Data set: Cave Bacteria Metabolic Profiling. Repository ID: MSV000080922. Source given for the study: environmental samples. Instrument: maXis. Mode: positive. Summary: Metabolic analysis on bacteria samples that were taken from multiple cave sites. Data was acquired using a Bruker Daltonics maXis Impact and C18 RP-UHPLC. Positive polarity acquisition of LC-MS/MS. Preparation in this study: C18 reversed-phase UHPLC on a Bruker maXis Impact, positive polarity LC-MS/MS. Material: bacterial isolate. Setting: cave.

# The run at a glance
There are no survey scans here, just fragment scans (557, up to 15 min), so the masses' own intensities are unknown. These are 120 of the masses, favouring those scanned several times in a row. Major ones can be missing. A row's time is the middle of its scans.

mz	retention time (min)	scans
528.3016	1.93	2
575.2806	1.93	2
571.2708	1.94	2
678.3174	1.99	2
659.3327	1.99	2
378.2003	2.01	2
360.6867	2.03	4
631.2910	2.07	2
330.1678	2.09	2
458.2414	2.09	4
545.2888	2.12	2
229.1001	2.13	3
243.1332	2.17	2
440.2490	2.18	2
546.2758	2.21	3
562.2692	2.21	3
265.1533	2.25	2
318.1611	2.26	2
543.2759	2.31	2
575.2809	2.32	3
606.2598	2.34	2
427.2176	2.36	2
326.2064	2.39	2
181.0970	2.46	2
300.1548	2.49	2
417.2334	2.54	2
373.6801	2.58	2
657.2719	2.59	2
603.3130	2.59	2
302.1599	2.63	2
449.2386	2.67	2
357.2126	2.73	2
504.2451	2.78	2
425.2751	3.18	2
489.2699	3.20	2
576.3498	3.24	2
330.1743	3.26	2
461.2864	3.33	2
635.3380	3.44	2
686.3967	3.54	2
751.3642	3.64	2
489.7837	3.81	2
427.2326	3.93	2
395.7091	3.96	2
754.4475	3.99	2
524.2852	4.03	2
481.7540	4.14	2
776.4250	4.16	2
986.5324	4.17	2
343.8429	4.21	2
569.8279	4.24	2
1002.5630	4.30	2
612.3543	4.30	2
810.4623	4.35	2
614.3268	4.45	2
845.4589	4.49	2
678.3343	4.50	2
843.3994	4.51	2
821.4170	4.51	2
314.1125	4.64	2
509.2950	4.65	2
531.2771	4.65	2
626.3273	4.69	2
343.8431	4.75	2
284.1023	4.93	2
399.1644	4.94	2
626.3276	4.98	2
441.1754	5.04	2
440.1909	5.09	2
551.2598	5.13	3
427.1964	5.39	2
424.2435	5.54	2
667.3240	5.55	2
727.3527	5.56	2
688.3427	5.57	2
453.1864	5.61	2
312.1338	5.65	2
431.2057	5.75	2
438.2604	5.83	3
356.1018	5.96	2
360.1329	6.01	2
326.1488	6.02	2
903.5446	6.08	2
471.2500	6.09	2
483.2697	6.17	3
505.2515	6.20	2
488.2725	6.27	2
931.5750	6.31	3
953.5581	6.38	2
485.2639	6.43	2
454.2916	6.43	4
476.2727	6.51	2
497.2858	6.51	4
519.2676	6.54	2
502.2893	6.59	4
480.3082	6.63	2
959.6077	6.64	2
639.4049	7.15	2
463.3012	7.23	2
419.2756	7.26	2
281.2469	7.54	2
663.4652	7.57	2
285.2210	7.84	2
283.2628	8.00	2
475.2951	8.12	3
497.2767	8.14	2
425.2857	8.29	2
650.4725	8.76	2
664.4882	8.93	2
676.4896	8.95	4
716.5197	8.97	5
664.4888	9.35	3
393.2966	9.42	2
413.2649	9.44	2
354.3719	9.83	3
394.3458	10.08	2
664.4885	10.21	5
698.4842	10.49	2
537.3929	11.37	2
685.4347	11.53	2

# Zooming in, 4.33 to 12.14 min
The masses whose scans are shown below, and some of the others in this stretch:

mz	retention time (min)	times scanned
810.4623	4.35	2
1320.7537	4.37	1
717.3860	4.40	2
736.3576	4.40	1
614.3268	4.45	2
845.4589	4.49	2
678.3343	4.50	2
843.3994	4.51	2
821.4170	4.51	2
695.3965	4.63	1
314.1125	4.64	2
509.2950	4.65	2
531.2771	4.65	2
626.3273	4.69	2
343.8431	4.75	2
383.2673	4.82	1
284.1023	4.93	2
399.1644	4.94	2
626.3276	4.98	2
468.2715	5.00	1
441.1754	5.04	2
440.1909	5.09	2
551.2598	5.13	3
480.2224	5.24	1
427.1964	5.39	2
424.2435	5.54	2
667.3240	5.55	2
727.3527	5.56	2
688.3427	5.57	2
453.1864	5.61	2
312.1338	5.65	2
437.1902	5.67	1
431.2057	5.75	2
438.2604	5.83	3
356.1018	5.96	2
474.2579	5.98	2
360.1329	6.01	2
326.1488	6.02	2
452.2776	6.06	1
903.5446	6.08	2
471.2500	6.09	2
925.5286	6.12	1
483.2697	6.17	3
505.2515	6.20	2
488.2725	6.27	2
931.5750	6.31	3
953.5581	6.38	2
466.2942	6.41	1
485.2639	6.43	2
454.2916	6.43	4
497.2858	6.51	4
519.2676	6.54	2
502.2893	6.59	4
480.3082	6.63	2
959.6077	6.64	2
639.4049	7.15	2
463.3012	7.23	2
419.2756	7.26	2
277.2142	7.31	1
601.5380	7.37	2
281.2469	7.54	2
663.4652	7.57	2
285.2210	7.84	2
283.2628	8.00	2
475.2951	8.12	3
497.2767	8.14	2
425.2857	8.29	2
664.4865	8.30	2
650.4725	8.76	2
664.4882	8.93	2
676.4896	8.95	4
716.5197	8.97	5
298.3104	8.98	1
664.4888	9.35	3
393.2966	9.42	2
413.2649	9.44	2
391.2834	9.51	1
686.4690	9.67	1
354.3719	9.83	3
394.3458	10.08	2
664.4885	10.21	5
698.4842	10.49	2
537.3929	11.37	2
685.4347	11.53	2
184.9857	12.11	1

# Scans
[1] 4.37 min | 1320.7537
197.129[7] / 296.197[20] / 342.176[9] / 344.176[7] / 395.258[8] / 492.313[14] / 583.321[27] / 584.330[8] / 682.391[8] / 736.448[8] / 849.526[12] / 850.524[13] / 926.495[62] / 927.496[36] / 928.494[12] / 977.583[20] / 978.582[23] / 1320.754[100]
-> No annotation.

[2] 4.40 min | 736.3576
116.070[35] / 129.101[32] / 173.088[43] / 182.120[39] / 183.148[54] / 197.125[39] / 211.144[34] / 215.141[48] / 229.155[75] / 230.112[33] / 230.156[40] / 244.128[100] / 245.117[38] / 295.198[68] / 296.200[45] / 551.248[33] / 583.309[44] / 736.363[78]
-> Likely formula C38H49N5O10 ([M+H]+, ion C38H50N5O10+). This scan alone may not settle the call. Confidence 0.76.
Peaks: 736.363 precursor | 295.198 C11H27N4O5+ | 245.117 C15H17O3+ | 230.156 C15H20NO+ | 229.155 C11H21N2O3+ | 211.144 C11H19N2O2+ | 197.125 C5H17N4O4+ | 183.148 C10H19N2O+ | 182.120 C10H16NO2+ | 129.101 C6H13N2O+ | 116.070 C5H10NO2+

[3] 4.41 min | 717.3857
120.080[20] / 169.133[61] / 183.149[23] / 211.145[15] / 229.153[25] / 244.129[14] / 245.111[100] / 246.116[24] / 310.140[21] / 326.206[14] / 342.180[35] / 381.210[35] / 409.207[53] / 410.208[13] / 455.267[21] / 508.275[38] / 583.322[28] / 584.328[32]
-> Not annotated.

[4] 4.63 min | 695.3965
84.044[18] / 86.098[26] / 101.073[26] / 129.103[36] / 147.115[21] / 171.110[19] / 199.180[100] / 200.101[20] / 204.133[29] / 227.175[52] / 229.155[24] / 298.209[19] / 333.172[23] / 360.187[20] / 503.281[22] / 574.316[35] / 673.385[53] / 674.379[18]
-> Fragments with one fitting formula: 101.073 C4H9N2O+, 86.098 C5H12N+. Often a marker: 86.098 (leucine or isoleucine immonium); isomers are possible.

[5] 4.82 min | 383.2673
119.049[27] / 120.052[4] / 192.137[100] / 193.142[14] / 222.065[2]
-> Tentatively DEET, CCN(CC)C(=O)c1cccc(C)c1 (C12H17NO, [2M+H]+). This ion alone may not settle the call. Confidence 0.58.
Peaks: 192.137 C12H18NO+ (loss of C12H17NO) | 119.049 C8H7O+

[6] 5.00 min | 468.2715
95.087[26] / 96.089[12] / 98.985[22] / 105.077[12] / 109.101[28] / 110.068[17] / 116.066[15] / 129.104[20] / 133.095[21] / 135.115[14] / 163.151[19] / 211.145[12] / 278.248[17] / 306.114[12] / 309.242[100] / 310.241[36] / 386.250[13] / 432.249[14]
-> Neutral losses: 2 H2O to 432.249. Fragments with one fitting formula: 95.087 C7H11+.

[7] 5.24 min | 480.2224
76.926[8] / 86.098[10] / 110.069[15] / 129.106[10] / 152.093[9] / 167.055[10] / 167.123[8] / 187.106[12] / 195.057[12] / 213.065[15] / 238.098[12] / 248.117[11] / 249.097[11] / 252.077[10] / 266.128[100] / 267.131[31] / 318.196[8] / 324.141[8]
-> Fragments with one fitting formula: 86.098 C5H12N+.

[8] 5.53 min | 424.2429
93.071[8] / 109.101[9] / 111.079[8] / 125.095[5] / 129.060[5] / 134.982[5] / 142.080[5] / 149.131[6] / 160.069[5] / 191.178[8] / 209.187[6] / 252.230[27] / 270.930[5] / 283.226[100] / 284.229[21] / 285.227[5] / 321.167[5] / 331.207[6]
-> Probably LPE 14:1, C19H38NO7P, as [M+H]+. Confidence 0.75.
Peaks: 331.207 C17H32O4P+ (loss of C2H7NO3) | 283.226 C17H31O3+ (loss of C2H8NO4P) | 252.230 C16H30NO+ (loss of C3H9O6P) | 191.178 C14H23+ | 149.131 C11H17+ | 134.982 C3H4O4P+ | 125.095 C8H13O+ | 111.079 C7H11O+ | 109.101 C8H13+ | 93.071 C7H9+

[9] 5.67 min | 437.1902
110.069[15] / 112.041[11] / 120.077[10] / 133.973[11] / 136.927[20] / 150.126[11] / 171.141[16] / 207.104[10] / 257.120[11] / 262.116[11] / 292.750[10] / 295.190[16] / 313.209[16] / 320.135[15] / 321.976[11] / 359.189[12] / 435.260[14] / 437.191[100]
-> Tentative composition C24H30NaO6+. This ion alone may not settle the call.

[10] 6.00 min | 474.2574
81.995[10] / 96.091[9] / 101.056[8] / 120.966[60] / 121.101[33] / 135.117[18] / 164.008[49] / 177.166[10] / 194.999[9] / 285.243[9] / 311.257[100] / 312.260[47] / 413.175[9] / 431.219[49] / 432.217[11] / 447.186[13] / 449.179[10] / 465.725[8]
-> Probably LPE 16:1, C21H42NO7P, as [M+Na]+. Confidence 0.75.
Peaks: 432.217 C18H36NNaO7P+ (loss of C3H6) | 431.219 C19H37NaO7P+ (loss of C2H5N) | 285.243 C17H33O3+ (loss of C4H9NNaO4P) | 164.008 C2H8NNaO4P+ | 135.117 C10H15+

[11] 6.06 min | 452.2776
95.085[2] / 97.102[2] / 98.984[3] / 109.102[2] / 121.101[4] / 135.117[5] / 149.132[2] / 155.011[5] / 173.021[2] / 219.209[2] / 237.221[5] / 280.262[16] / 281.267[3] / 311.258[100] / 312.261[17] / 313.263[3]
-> Elutes with scan 10, and together they fit one molecule, C21H42NO7P, as [M+Na]+ there and [M+H]+ here. lysophosphatidylethanolamine; LPE 16:1; C21H42NO7P; [M+H]+.
Peaks: 311.258 C19H35O3+ (loss of C2H8NO4P) | 280.262 C18H34NO+ (loss of C3H9O6P) | 237.221 C16H29O+ | 155.011 C3H8O5P+ | 135.117 C10H15+ | 121.101 C9H13+

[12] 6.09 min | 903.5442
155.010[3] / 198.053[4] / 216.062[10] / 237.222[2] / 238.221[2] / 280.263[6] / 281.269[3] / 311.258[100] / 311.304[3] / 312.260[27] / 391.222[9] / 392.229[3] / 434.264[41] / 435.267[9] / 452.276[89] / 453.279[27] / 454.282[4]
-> Tentative composition C42H85N2O14P2+. Confidence 0.82. Likely class: Glycerophospholipids.
Peaks: 280.263 C18H34NO+ | 216.062 C5H15NO6P+

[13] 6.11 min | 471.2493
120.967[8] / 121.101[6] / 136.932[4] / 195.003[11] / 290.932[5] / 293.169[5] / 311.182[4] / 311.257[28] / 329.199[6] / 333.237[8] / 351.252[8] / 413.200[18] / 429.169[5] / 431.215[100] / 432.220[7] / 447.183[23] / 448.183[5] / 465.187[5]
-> Tentative composition C22H41NaO7P+. This ion alone may not settle the call. Confidence 0.83.
Peaks: 293.169 C15H26NaO4+ (loss of C7H15O3P) | 195.003 C3H9NaO6P+ | 121.101 C9H13+ | 120.967 C2H2O4P+

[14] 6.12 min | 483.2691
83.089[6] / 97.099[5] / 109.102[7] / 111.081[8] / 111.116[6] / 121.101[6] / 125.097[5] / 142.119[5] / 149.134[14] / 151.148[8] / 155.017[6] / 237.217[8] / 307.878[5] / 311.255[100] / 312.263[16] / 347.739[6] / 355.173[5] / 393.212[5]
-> Likely formula C22H43O9P ([M+H]+, ion C22H44O9P+). Confidence 0.89. Likely class: Glycerophospholipids. This scan alone may not settle the call.
Peaks: 311.255 C19H35O3+ (loss of C3H9O6P) | 151.148 C11H19+ | 149.134 C11H17+ | 125.097 C8H13O+ | 121.101 C9H13+ | 111.116 C8H15+ | 111.081 C7H11O+ | 109.102 C8H13+

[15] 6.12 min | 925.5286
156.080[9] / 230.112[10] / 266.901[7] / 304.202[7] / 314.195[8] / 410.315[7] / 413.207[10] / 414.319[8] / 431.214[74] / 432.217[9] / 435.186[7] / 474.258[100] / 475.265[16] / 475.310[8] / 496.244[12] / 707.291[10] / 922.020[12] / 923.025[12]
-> A weak lead: LPE 16:1, C21H42NO7P, [2M+Na]+. This ion alone may not settle the call. Confidence 0.67.

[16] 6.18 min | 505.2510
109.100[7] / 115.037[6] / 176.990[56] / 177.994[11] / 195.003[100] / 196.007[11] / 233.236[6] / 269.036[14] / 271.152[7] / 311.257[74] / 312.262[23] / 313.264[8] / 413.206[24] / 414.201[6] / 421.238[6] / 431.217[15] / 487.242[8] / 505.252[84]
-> Comes out with scan 14, and the two masses fit one molecule, C22H43O9P, as [M+H]+ there and [M+Na]+ here. Probably LPG 16:1, C22H43O9P, as [M+Na]+. Confidence 0.75.
Peaks: 505.252 precursor | 487.242 C22H41NaO8P+ (loss of H2O) | 115.037 C3H8NaO3+

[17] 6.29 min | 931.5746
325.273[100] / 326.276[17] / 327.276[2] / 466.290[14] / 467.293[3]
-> Tentative composition C44H89N2O14P2+. Confidence 0.85. Likely class: Glycerophospholipids.
Peaks: 325.273 C20H37O3+

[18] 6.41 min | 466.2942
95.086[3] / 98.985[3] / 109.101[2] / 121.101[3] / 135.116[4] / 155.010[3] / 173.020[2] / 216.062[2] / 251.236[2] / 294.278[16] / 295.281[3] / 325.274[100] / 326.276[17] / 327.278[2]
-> lysophosphatidylethanolamine; LPE 17:1; C22H44NO7P; [M+H]+.
Peaks: 325.274 C20H37O3+ (loss of C2H8NO4P) | 294.278 C19H36NO+ (loss of C3H9O6P)

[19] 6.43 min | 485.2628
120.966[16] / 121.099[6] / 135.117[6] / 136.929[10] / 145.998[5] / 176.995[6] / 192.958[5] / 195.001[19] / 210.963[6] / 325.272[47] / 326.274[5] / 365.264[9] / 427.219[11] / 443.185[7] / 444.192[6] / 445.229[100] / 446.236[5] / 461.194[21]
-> Tentative composition C23H43NaO7P+. This ion alone may not settle the call. Confidence 0.51.
Peaks: 445.229 C20H39NaO7P+ (loss of C3H4) | 427.219 C20H37NaO6P+ (loss of C3H6O) | 135.117 C10H15+

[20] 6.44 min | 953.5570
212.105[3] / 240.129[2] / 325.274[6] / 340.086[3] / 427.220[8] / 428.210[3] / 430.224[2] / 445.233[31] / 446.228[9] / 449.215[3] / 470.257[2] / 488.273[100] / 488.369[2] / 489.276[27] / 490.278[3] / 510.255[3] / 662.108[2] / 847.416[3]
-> Elutes with scan 18, and together they fit one molecule, C22H44NO7P, as [M+H]+ there and [2M+Na]+ here. Probably LPE 17:1, C22H44NO7P, as [2M+Na]+. This ion alone may not settle the call. Confidence 0.79.

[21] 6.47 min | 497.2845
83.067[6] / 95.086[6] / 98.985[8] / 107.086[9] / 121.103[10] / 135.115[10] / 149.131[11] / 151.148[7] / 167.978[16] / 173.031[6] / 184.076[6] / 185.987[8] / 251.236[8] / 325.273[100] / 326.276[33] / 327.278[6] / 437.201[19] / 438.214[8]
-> A weak lead: LPG 17:1, C23H45O9P, [M+H]+. Confidence 0.64.
Peaks: 325.273 C20H37O3+ (loss of C3H9O6P) | 251.236 C17H31O+ | 151.148 C11H19+ | 135.115 C10H15+ | 121.103 C9H13+ | 107.086 C8H11+ | 98.985 H4O4P+ | 95.086 C7H11+

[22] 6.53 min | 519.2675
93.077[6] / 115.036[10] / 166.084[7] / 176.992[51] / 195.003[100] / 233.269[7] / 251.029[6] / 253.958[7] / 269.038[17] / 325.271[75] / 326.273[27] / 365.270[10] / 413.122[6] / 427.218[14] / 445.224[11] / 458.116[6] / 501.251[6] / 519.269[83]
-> Appears at about the same time as scan 21, and the two masses fit one molecule, C23H45O9P, as [M+H]+ there and [M+Na]+ here. A weak lead: LPG 17:1, C23H45O9P, [M+Na]+. Confidence 0.58.
Peaks: 519.269 precursor | 427.218 C20H37NaO6P+ (loss of C3H8O3) | 195.003 C3H9NaO6P+ | 176.992 C3H7NaO5P+ | 115.036 C3H8NaO3+

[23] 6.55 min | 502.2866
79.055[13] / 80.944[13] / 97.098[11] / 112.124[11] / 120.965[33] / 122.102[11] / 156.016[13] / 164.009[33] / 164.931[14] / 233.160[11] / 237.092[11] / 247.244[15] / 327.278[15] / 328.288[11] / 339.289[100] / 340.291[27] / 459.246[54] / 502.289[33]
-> A weak lead: LPE 18:1, C23H46NO7P, [M+Na]+. Confidence 0.58.
Peaks: 502.289 precursor | 459.246 C21H41NaO7P+ (loss of C2H5N) | 328.288 C19H38NO3+ (loss of C4H8NaO4P) | 247.244 C18H31+ | 79.055 C6H7+

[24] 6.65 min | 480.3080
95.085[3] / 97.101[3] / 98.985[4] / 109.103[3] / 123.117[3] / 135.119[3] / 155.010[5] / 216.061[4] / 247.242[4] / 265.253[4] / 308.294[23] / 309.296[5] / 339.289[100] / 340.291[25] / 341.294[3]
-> Comes out with scan 23, and together they fit one molecule, C23H46NO7P, as [M+Na]+ there and [M+H]+ here. lysophosphatidylethanolamine; LPE 18:1; C23H46NO7P; [M+H]+.
Peaks: 339.289 C21H39O3+ (loss of C2H8NO4P) | 308.294 C20H38NO+ (loss of C3H9O6P) | 265.253 C18H33O+ | 216.061 C5H15NO6P+ | 155.010 C3H8O5P+

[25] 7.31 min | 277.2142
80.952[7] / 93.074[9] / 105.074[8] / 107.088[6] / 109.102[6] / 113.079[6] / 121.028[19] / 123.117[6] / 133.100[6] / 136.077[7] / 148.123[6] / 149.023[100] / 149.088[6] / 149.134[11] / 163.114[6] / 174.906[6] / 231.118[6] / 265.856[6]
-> Fragments with one fitting formula: 109.102 C8H13+.

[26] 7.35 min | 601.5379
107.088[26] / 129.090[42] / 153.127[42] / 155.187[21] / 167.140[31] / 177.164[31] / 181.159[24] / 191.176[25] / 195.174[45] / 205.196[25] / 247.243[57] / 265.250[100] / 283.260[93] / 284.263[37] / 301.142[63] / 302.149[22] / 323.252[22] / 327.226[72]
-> Tentative composition C36H73O6+. Confidence 0.58.
Peaks: 283.260 C18H35O2+ | 265.250 C18H33O+ | 247.243 C18H31+ | 205.196 C15H25+ | 195.174 C13H23O+ | 181.159 C12H21O+ | 177.164 C13H21+ | 153.127 C10H17O+ | 129.090 C7H13O2+

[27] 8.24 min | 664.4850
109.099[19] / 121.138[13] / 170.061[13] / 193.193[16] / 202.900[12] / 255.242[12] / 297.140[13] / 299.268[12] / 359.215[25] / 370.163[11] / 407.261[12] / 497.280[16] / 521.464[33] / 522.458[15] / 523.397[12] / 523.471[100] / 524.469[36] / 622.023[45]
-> Likely formula C35H70NO8P ([M+H]+, ion C35H71NO8P+). This scan alone may not settle the call. Confidence 0.79.
Peaks: 524.469 C32H62NO4+ (loss of C3H9O4P) | 523.471 C33H63O4+ (loss of C2H8NO4P) | 521.464 C30H66O4P+ (loss of C5H5NO4) | 370.163 C14H29NO8P+ | 193.193 C14H25+ | 170.061 C11H8NO+

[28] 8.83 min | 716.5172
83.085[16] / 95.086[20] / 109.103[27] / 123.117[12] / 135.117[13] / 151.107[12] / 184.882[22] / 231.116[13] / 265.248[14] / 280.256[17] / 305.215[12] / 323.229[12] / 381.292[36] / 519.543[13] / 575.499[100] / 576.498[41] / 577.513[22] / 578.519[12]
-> A weak lead: PE 34:2, C39H74NO8P, [M+H]+. Confidence 0.65.
Peaks: 576.498 C36H66NO4+ (loss of C3H9O4P) | 135.117 C10H15+ | 123.117 C9H15+ | 109.103 C8H13+ | 95.086 C7H11+ | 83.085 C6H11+

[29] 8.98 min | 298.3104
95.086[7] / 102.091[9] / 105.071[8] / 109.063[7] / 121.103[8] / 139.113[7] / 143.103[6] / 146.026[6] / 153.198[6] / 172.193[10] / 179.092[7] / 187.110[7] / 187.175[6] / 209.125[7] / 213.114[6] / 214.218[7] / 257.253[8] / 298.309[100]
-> Tentative composition C19H40NO+.

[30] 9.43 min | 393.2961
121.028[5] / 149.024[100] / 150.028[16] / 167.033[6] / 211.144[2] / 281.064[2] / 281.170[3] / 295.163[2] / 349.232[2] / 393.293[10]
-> Likely formula C22H42O4 ([M+Na]+, ion C22H42NaO4+).

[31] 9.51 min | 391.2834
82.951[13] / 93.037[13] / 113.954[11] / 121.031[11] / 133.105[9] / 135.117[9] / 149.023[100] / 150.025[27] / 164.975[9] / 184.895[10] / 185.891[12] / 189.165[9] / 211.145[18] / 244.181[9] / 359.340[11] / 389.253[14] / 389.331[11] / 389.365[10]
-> Tentative composition C24H39O4+. Much of the strong signal is not assigned to this ion.

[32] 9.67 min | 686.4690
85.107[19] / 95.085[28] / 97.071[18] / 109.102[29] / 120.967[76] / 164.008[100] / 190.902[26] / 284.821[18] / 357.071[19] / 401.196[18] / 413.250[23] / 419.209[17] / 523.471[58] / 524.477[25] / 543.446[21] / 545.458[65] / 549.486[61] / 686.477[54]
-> A weak lead: PE 30:0, C35H70NO8P, [M+Na]+. This scan alone may not settle the call. Confidence 0.65.
Peaks: 686.477 precursor | 549.486 C33H66NaO4+ (loss of C2H4NO4P) | 545.458 C33H62NaO4+ (loss of C2H8NO4P) | 543.446 C30H65NaO4P+ (loss of C5H5NO4) | 164.008 C2H8NNaO4P+ | 120.967 C2H2O4P+ | 109.102 C8H13+ | 95.085 C7H11+

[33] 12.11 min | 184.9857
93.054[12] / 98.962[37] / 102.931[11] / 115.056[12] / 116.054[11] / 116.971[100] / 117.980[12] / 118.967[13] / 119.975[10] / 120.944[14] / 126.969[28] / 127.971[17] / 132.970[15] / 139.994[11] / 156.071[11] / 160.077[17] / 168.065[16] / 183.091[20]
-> Reads as inorganic or metal-containing ion. This scan alone may not settle the call. Confidence 0.71.

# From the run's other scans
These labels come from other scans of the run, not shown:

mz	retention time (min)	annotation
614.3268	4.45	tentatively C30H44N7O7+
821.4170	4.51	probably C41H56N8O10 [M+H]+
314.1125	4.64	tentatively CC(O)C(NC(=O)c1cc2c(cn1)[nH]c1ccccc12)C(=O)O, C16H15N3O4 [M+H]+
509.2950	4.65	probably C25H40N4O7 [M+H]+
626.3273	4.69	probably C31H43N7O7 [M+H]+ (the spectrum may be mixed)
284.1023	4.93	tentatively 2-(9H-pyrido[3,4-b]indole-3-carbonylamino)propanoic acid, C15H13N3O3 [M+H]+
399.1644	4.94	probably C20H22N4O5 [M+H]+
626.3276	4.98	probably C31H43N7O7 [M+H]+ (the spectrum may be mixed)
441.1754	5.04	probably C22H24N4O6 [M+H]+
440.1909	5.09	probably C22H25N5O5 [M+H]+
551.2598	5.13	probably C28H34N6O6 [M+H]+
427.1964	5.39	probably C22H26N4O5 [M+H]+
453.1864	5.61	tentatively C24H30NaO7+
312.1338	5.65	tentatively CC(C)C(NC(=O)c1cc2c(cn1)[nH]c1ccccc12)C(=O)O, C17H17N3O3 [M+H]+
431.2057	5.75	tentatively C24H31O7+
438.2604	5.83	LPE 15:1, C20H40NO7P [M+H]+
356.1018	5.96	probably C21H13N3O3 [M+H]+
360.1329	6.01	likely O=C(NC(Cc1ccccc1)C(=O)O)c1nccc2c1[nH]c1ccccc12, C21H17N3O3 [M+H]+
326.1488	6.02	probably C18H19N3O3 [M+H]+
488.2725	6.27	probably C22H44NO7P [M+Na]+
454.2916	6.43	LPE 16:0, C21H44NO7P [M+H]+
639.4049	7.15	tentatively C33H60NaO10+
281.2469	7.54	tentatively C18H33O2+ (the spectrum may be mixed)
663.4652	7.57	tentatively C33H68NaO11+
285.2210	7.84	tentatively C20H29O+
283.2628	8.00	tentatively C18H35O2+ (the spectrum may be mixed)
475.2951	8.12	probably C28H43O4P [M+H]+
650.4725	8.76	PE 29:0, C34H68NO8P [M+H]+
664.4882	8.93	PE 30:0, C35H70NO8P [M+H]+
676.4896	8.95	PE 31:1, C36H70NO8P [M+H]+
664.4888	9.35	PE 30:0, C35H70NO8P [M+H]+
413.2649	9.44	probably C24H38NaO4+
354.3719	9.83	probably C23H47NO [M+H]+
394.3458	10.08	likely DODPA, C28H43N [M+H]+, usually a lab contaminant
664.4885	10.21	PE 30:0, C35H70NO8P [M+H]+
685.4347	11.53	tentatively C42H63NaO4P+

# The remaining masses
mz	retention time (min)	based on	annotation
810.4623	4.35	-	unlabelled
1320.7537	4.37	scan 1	unlabelled
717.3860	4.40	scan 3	unlabelled
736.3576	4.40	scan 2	probably C38H49N5O10 [M+H]+
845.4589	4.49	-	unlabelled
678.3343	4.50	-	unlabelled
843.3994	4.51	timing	probably [M+Na]+ of the molecule that gives 821.4170 (C41H56N8O10)
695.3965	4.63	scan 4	unlabelled
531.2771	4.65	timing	probably [M+Na]+ of the molecule that gives 509.2950 (C25H40N4O7)
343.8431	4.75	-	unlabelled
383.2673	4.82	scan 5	tentatively DEET, C12H17NO [2M+H]+
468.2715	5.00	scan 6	unlabelled
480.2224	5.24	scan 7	unlabelled
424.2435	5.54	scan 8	likely LPE 14:1, C19H38NO7P [M+H]+
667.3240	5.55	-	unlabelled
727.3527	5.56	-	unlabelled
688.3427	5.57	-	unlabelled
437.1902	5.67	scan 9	tentatively C24H30NaO6+
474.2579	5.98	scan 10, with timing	probably [M+Na]+ of the molecule that gives 452.2776 (LPE 16:1)
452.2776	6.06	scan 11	LPE 16:1, C21H42NO7P [M+H]+
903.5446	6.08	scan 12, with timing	probably [2M+H]+ of the molecule that gives 452.2776 (LPE 16:1)
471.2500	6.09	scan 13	tentatively C22H41NaO7P+
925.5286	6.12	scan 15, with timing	probably [2M+Na]+ of the molecule that gives 452.2776 (LPE 16:1)
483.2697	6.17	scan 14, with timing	probably [M+H]+ of the molecule that gives 505.2515 (likely LPG 16:1)
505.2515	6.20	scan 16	likely LPG 16:1, C22H43O9P [M+Na]+
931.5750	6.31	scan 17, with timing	probably [2M+H]+ of the molecule that gives 488.2725 (C22H44NO7P)
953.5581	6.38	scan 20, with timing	probably [2M+Na]+ of the molecule that gives 466.2942 (LPE 17:1)
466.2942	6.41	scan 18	LPE 17:1, C22H44NO7P [M+H]+
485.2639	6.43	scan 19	tentatively C23H43NaO7P+
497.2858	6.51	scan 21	tentatively LPG 17:1, C23H45O9P [M+H]+
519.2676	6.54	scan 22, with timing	probably [M+Na]+ of the molecule that gives 497.2858 (tentatively LPG 17:1)
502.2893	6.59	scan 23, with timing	probably [M+Na]+ of the molecule that gives 480.3082 (LPE 18:1)
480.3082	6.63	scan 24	LPE 18:1, C23H46NO7P [M+H]+
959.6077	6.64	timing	probably [2M+H]+ of the molecule that gives 480.3082 (LPE 18:1)
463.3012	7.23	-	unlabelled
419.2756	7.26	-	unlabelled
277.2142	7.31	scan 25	unlabelled
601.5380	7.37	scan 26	tentatively C36H73O6+
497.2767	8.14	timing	probably [M+Na]+ of the molecule that gives 475.2951 (C28H43O4P)
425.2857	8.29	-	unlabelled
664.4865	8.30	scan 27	probably C35H70NO8P [M+H]+
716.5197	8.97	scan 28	tentatively PE 34:2, C39H74NO8P [M+H]+
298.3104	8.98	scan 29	tentatively C19H40NO+
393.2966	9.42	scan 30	probably C22H42O4 [M+Na]+
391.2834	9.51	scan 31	tentatively C24H39O4+ (the spectrum may be mixed)
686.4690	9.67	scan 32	tentatively PE 30:0, C35H70NO8P [M+Na]+
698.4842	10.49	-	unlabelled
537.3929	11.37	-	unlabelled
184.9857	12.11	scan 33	probably an inorganic or metal-containing ion

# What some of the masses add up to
- At 4.51 min, 2 masses probably come from one molecule, C41H56N8O10: 821.4170 [M+H]+ and 843.3994 [M+Na]+.
- At 4.65 min, 2 masses probably come from one molecule, C25H40N4O7: 509.2950 [M+H]+ and 531.2771 [M+Na]+.
- At 6.06 min, 4 masses probably come from one molecule, LPE 16:1 (C21H42NO7P): 452.2776 [M+H]+, 474.2579 [M+Na]+, 903.5446 [2M+H]+ and 925.5286 [2M+Na]+.
- At 6.20 min, 2 masses probably come from one molecule, likely LPG 16:1 (C22H43O9P): 505.2515 [M+Na]+ and 483.2697 [M+H]+.
- At 6.27 min, 2 masses probably come from one molecule, C22H44NO7P: 488.2725 [M+Na]+ and 931.5750 [2M+H]+.
- At 6.41 min, 2 masses probably come from one molecule, LPE 17:1 (C22H44NO7P): 466.2942 [M+H]+ and 953.5581 [2M+Na]+.
- At 6.51 min, 2 masses probably come from one molecule, tentatively LPG 17:1 (C23H45O9P): 497.2858 [M+H]+ and 519.2676 [M+Na]+.
- At 6.63 min, 3 masses probably come from one molecule, LPE 18:1 (C23H46NO7P): 480.3082 [M+H]+, 502.2893 [M+Na]+ and 959.6077 [2M+H]+.
- At 8.12 min, 2 masses probably come from one molecule, C28H43O4P: 475.2951 [M+H]+ and 497.2767 [M+Na]+.